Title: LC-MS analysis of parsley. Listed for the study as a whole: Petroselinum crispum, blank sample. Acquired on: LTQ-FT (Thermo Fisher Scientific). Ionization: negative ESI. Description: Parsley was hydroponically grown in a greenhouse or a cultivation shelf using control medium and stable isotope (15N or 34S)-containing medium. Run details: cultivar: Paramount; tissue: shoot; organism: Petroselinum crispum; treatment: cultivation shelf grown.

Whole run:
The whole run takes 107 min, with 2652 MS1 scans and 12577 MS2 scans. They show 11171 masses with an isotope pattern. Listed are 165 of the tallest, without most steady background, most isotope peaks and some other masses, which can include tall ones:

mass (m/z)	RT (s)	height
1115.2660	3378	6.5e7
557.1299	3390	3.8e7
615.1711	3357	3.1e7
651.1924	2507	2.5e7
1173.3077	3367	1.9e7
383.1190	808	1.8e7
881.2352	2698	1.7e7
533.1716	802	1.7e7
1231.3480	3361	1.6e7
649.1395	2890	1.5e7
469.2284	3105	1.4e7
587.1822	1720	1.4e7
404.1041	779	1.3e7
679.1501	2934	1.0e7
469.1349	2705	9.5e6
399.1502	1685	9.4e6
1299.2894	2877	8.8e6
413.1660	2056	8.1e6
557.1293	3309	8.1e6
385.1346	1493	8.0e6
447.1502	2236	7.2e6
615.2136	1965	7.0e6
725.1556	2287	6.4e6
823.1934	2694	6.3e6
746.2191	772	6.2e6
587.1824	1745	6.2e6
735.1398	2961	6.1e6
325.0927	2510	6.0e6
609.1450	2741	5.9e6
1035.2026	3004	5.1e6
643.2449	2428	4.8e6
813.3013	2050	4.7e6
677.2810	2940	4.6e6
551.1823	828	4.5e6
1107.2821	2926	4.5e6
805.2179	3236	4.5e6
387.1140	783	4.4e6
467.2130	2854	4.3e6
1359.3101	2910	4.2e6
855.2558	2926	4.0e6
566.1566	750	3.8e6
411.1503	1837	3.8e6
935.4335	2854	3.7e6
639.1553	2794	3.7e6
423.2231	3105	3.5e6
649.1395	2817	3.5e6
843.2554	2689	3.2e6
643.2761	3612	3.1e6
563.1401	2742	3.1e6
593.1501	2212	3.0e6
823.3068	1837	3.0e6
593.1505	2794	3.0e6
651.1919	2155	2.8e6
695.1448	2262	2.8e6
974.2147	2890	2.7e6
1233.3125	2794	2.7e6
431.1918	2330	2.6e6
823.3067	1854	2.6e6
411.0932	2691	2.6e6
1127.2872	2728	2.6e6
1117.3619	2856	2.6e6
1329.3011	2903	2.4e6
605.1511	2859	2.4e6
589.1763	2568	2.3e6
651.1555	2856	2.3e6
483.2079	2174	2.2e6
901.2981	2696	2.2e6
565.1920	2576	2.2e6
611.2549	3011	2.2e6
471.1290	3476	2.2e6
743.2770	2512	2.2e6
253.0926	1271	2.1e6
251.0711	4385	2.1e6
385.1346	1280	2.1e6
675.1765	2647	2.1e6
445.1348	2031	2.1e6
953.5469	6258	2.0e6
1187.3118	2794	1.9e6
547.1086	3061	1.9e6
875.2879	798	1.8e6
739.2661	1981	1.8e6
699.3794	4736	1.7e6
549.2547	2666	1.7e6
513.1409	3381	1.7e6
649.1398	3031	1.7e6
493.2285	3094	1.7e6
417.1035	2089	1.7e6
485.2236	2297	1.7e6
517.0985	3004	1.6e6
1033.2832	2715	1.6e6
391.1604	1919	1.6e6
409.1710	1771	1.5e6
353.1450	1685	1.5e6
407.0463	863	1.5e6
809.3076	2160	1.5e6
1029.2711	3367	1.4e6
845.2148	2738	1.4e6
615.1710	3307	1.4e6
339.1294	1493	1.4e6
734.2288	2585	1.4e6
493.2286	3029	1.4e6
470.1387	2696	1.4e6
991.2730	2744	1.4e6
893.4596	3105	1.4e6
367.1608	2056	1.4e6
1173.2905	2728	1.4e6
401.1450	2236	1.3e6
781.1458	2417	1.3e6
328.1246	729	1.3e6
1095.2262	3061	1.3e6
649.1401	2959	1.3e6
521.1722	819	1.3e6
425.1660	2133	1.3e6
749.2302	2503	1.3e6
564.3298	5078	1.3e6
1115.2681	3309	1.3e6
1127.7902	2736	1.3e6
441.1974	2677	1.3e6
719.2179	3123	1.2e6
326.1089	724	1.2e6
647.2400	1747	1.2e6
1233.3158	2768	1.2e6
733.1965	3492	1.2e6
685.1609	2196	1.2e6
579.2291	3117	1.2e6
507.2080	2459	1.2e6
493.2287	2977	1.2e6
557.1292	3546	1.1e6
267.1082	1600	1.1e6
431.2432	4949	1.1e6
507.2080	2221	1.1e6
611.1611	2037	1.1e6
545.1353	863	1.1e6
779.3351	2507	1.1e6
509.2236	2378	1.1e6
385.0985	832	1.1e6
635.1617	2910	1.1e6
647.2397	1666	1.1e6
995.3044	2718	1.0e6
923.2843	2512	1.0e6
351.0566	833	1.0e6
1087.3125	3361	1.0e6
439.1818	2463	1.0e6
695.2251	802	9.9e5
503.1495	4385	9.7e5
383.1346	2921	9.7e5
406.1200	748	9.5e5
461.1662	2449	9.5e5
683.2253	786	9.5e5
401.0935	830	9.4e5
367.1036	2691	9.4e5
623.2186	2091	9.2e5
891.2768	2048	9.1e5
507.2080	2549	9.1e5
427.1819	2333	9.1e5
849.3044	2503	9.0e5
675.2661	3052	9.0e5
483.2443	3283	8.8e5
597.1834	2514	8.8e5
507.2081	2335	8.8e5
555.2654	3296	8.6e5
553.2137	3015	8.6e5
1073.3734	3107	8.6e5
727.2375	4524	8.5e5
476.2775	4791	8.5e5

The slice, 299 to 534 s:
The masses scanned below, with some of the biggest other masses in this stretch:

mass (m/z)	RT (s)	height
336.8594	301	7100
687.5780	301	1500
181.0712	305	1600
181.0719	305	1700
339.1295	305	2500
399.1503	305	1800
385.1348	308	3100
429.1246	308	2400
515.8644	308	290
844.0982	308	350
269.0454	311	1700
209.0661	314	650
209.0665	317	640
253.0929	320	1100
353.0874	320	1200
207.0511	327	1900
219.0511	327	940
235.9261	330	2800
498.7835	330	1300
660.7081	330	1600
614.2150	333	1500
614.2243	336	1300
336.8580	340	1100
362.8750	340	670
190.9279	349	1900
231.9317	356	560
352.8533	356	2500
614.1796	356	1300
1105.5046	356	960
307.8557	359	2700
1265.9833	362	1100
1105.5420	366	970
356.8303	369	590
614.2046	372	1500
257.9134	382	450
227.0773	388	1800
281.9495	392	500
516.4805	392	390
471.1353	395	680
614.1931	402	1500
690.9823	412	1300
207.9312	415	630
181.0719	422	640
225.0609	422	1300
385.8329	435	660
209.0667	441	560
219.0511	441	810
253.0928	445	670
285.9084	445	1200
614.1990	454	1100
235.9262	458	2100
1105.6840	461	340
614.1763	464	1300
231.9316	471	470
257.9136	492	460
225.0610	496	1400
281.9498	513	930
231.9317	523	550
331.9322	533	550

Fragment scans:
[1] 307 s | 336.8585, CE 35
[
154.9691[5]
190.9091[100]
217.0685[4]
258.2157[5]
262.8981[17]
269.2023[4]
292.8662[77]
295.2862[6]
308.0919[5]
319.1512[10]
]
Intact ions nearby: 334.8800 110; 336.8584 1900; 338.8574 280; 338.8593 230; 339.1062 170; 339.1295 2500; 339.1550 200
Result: Reads as inorganic or metal-containing ion.

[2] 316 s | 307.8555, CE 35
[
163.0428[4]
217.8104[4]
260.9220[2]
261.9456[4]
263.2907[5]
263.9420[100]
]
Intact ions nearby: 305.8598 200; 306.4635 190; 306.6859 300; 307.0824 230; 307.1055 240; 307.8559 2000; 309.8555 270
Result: Reads as inorganic or metal-containing ion.

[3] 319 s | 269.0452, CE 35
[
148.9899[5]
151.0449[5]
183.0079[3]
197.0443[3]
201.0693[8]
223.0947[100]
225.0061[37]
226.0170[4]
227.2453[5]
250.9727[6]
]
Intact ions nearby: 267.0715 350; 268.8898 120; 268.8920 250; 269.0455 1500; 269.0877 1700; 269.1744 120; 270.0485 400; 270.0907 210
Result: Tentative composition C15H9O5-. This scan alone may not settle the call. Some main peaks are unassigned, so the spectrum may be mixed. The spectrum may be mixed.

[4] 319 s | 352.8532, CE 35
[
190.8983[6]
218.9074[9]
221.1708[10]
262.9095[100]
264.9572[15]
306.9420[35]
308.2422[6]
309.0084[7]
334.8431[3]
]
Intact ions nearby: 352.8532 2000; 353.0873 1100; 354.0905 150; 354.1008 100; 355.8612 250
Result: Reads as inorganic or metal-containing ion.

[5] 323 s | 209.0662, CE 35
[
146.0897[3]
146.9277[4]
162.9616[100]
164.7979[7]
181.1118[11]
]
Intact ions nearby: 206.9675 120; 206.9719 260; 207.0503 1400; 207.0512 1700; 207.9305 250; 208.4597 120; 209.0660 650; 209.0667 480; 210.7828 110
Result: Tentative composition C7H13O7-. Another ion of the same compound would help confirm this. Some main peaks are unassigned, so the spectrum may be mixed.

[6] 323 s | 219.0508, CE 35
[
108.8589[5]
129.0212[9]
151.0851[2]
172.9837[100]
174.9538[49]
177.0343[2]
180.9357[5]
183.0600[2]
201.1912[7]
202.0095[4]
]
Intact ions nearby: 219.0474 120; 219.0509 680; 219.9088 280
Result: Tentative composition C8H11O7-. This scan alone may not settle the call. Some main peaks are unassigned, so the spectrum may be mixed.

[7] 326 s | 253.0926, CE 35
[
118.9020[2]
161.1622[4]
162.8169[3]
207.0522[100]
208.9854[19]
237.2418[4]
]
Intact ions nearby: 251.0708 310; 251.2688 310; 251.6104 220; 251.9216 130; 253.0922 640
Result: Ranked ion formulas (unconfirmed): C10H21O3S2- 0.11.

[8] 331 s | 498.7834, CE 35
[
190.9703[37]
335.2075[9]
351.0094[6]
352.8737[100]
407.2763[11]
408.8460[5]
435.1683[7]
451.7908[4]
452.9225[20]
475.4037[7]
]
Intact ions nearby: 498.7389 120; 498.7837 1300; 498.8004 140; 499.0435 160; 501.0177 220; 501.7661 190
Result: Reads as inorganic or metal-containing ion.

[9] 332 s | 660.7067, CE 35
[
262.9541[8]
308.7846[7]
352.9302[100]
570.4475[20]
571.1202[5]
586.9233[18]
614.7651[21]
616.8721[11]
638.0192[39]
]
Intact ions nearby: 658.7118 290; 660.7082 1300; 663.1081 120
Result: Reads as inorganic or metal-containing ion.

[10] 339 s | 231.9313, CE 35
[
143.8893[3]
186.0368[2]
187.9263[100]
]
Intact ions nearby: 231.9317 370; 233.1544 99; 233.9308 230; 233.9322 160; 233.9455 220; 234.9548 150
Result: Reads as inorganic or metal-containing ion.

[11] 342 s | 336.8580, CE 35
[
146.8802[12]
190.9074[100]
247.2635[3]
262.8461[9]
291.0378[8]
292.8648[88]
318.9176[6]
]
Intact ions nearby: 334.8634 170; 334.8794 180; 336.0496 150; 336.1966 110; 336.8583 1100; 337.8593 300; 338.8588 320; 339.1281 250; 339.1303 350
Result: Reads as inorganic or metal-containing ion.

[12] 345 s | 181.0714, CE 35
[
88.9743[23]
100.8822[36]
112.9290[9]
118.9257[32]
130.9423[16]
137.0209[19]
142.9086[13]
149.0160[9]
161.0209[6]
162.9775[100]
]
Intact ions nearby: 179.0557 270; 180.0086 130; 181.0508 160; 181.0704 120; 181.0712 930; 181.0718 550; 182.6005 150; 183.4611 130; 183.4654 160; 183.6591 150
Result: Tentative composition C6H13O6-. This scan alone may not settle the call. Some main peaks are unassigned, so the spectrum may be mixed.

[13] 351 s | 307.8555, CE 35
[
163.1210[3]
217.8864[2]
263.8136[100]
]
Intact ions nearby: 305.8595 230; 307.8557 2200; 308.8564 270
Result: Reads as inorganic or metal-containing ion. This scan alone may not settle the call.

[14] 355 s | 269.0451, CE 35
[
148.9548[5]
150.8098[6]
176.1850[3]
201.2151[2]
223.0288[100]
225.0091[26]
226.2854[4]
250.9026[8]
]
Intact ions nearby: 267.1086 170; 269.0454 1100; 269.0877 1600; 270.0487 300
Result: Tentative composition C15H9O5-. This scan alone may not settle the call. Some main peaks are unassigned, so the spectrum may be mixed. The spectrum may be mixed.

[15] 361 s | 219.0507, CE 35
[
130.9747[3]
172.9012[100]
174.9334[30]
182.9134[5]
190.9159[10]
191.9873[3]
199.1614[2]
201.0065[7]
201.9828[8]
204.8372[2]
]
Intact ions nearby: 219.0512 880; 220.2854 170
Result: The ion is C8H11O7-. This scan alone may not settle the call. Some main peaks are unassigned, so the spectrum may be mixed.

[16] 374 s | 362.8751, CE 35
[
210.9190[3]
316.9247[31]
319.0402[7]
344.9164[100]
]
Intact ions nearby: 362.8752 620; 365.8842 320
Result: Reads as inorganic or metal-containing ion.

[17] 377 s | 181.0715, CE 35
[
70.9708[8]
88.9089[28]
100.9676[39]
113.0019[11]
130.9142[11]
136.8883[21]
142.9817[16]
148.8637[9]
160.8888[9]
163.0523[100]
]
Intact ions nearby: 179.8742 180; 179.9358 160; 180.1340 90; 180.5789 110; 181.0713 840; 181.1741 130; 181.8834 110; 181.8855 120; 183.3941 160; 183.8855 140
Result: Tentative composition C6H13O6-. This scan alone may not settle the call. Some main peaks are unassigned, so the spectrum may be mixed.

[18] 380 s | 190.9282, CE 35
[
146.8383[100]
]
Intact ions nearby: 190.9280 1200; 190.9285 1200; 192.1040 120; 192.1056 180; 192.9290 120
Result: Reads as inorganic or metal-containing ion.

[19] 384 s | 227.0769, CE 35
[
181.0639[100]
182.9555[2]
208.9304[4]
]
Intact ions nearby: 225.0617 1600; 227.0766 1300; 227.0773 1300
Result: Tentative composition C7H15O8-. This scan alone may not settle the call. Some main peaks are unassigned, so the spectrum may be mixed.

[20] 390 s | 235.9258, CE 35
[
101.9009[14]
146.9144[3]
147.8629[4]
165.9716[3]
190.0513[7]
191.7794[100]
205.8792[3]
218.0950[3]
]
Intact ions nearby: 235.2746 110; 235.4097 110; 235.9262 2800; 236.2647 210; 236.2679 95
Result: Reads as inorganic or metal-containing ion.

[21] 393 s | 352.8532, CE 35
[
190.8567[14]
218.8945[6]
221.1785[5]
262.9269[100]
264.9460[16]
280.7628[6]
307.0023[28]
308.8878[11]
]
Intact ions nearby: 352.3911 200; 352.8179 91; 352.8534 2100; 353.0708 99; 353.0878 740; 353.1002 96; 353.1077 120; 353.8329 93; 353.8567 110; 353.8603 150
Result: Reads as inorganic or metal-containing ion.

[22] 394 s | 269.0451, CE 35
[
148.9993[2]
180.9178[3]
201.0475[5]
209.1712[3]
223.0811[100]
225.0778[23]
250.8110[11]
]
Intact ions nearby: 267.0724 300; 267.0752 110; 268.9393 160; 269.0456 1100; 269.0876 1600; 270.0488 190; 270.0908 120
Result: Tentative composition C15H9O5-. This scan alone may not settle the call. Some main peaks are unassigned, so the spectrum may be mixed. The spectrum may be mixed.

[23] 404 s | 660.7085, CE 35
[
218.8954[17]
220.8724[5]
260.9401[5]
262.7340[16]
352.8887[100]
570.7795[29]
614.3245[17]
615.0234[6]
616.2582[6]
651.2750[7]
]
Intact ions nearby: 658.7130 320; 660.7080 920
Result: Reads as inorganic or metal-containing ion.

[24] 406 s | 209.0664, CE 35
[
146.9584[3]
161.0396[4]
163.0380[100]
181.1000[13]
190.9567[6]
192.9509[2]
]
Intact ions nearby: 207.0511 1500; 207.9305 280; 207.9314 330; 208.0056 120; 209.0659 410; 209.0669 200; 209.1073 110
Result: Tentative composition C7H13O7-. Another ion of the same compound would help confirm this. Some main peaks are unassigned, so the spectrum may be mixed.

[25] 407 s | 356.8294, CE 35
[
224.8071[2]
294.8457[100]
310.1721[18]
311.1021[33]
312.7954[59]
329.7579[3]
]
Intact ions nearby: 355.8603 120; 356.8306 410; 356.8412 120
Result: Reads as inorganic or metal-containing ion.

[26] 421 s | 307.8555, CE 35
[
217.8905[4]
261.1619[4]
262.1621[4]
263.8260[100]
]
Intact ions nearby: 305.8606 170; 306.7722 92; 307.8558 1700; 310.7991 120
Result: Reads as inorganic or metal-containing ion. This scan alone may not settle the call.

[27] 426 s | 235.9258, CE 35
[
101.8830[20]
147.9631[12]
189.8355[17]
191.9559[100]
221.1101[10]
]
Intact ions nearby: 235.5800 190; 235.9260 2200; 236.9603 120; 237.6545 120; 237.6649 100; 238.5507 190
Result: Reads as inorganic or metal-containing ion.

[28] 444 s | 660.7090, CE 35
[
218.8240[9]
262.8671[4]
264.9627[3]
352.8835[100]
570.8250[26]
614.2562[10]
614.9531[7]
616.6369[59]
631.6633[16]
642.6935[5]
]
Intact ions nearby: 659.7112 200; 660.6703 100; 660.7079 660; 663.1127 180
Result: Reads as inorganic or metal-containing ion.

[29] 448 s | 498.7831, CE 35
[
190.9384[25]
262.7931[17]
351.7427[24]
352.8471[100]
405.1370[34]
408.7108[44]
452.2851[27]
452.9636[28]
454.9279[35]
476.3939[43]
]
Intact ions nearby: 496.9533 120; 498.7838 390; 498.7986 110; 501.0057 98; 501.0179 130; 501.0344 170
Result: Reads as inorganic or metal-containing ion.

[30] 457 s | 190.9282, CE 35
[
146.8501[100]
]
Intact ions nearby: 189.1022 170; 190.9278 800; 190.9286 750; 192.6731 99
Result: Reads as inorganic or metal-containing ion.

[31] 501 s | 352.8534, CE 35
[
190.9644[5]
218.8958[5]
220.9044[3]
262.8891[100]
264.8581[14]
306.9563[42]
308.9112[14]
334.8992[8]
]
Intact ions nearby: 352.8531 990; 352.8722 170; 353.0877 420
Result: Reads as inorganic or metal-containing ion.

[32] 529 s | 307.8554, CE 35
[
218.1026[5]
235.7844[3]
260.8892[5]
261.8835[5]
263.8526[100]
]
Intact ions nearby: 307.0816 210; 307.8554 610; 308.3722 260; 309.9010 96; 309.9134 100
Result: Reads as inorganic or metal-containing ion.

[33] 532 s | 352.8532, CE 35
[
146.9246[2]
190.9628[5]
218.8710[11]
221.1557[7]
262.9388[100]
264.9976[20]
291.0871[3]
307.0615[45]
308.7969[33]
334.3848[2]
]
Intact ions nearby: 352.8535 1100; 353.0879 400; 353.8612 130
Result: Reads as inorganic or metal-containing ion. This scan alone may not settle the call.

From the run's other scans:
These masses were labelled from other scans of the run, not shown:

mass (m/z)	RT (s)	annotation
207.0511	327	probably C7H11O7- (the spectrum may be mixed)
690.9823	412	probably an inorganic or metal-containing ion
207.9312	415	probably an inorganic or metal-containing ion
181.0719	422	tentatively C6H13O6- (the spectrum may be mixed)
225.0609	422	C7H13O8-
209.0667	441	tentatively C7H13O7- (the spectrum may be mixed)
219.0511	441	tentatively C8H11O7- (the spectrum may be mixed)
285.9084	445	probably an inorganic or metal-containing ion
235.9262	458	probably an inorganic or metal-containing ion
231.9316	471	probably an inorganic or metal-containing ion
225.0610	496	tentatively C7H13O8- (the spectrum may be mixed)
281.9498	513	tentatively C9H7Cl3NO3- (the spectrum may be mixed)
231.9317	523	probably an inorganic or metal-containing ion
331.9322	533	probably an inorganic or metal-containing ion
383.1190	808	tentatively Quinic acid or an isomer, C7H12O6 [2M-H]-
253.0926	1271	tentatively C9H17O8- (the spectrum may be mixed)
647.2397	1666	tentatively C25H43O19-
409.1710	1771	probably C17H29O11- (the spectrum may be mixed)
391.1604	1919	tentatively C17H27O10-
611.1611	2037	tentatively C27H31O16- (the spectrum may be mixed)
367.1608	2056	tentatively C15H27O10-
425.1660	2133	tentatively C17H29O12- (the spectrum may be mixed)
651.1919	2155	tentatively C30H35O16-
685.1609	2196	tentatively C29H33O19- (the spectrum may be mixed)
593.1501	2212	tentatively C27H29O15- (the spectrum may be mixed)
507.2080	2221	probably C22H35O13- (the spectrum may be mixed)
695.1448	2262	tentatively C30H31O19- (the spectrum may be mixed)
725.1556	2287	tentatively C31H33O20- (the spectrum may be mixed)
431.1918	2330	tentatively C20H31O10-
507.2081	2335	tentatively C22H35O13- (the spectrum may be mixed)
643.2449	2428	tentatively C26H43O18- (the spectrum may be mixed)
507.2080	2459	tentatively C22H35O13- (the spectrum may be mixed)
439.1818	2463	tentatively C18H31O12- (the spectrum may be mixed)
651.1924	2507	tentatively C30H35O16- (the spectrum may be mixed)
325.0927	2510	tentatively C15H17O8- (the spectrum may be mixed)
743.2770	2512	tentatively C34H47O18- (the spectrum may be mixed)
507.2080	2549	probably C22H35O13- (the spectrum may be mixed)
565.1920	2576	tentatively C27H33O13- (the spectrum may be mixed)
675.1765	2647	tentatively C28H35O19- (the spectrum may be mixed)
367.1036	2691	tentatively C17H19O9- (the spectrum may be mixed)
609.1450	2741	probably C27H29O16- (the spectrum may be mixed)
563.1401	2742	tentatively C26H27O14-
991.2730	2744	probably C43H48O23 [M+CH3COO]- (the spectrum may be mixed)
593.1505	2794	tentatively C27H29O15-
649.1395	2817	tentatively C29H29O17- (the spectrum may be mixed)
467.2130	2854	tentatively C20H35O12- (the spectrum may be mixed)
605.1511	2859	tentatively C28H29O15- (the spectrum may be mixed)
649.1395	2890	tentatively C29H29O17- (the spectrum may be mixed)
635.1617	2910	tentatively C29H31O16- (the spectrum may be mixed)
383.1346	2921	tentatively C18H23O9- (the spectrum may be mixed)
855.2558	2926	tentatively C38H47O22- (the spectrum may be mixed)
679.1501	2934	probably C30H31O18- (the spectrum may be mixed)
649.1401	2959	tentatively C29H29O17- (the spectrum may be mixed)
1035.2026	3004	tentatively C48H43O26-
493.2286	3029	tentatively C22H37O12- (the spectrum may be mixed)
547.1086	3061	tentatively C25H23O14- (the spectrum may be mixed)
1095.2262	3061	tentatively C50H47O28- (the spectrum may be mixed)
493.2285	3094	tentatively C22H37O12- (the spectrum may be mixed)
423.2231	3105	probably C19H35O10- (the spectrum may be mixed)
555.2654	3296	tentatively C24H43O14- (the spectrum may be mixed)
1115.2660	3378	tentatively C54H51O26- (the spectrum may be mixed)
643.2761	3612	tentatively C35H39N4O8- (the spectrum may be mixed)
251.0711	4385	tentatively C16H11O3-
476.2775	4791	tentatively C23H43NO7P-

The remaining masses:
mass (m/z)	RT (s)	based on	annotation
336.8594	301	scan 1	probably an inorganic or metal-containing ion
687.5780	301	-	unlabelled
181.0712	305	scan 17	tentatively C6H13O6- (the spectrum may be mixed)
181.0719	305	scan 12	tentatively C6H13O6- (the spectrum may be mixed)
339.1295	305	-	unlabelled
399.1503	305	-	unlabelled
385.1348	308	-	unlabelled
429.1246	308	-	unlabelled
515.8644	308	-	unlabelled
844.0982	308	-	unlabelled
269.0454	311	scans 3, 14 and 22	tentatively C15H9O5- (the spectrum may be mixed)
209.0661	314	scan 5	tentatively C7H13O7- (the spectrum may be mixed)
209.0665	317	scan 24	tentatively C7H13O7- (the spectrum may be mixed)
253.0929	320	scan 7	unlabelled
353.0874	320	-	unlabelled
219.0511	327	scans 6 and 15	tentatively C8H11O7- (the spectrum may be mixed)
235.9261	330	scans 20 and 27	probably an inorganic or metal-containing ion
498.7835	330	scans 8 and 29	probably an inorganic or metal-containing ion
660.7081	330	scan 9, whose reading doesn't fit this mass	unlabelled
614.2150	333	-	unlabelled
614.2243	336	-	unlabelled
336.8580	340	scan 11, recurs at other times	probably an inorganic or metal-containing ion (perhaps background, or a peak's tail)
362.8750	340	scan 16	probably an inorganic or metal-containing ion
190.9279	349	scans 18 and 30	probably an inorganic or metal-containing ion
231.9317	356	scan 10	probably an inorganic or metal-containing ion
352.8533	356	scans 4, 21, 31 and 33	probably an inorganic or metal-containing ion
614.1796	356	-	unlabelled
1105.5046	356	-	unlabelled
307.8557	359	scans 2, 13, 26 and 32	probably an inorganic or metal-containing ion
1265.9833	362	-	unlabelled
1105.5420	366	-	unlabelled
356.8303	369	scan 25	probably an inorganic or metal-containing ion
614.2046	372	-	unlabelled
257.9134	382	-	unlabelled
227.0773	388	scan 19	tentatively C7H15O8- (the spectrum may be mixed)
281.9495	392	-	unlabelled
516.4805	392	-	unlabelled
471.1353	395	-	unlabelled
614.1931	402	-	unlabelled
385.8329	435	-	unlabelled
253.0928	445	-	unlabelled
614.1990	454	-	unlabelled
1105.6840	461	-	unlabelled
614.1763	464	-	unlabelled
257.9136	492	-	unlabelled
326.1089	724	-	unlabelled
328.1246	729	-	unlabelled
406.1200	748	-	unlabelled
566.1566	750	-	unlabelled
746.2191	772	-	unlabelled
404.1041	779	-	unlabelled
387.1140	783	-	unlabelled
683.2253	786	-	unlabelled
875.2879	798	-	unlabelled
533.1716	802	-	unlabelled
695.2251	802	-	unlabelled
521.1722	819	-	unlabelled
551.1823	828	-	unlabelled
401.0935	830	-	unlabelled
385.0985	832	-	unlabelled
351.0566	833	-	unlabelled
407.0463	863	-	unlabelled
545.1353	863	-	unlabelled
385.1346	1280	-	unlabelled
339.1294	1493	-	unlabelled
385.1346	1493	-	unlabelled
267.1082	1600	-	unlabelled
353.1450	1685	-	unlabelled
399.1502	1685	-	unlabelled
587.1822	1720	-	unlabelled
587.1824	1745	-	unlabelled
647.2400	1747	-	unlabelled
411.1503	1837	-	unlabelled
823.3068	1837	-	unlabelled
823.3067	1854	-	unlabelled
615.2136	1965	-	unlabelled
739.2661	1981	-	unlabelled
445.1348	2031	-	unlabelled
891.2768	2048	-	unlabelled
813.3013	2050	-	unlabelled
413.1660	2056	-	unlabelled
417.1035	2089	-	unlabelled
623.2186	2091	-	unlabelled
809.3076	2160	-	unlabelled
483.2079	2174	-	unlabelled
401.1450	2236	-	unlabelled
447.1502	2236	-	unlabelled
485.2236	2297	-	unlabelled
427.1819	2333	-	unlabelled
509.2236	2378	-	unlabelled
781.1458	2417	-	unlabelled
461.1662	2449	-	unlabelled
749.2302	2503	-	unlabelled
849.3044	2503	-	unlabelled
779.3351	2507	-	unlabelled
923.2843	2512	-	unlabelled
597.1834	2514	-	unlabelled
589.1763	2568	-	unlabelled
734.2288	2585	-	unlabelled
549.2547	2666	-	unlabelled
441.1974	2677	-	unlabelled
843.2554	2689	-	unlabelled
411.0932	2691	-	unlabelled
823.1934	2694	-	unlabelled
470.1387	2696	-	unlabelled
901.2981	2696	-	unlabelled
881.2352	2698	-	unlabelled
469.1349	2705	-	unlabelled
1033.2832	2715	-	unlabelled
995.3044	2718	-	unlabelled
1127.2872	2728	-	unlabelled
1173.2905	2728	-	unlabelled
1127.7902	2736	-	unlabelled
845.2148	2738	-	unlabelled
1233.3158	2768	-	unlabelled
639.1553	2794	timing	probably [M+HCOO]- of the molecule that gives 593.1505 (tentatively C27H30O15)
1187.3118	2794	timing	probably [2M-H]- of the molecule that gives 593.1505 (tentatively C27H30O15)
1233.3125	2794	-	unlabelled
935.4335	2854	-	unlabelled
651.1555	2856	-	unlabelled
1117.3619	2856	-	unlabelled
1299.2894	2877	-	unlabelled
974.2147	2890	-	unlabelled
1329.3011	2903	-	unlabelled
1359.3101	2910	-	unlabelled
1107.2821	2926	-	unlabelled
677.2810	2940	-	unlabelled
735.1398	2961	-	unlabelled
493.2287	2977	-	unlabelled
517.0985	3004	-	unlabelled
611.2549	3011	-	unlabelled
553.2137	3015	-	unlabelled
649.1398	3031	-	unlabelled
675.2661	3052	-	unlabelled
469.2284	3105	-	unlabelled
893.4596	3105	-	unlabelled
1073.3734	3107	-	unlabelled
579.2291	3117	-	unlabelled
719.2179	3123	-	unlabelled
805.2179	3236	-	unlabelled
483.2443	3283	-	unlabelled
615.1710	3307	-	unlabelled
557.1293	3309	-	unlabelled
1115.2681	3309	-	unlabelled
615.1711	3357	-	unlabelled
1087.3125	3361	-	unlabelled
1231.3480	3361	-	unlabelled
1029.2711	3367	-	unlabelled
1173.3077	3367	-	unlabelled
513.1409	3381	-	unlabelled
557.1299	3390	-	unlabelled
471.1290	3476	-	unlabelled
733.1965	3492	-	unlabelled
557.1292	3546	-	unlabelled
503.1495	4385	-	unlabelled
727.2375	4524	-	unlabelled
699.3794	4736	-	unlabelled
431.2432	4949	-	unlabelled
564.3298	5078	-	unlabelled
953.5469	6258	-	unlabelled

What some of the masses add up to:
- At 2794 s, 3 masses probably come from one molecule, C27H30O15: 593.1505 [M-H]-, 639.1553 [M+HCOO]- and 1187.3118 [2M-H]-.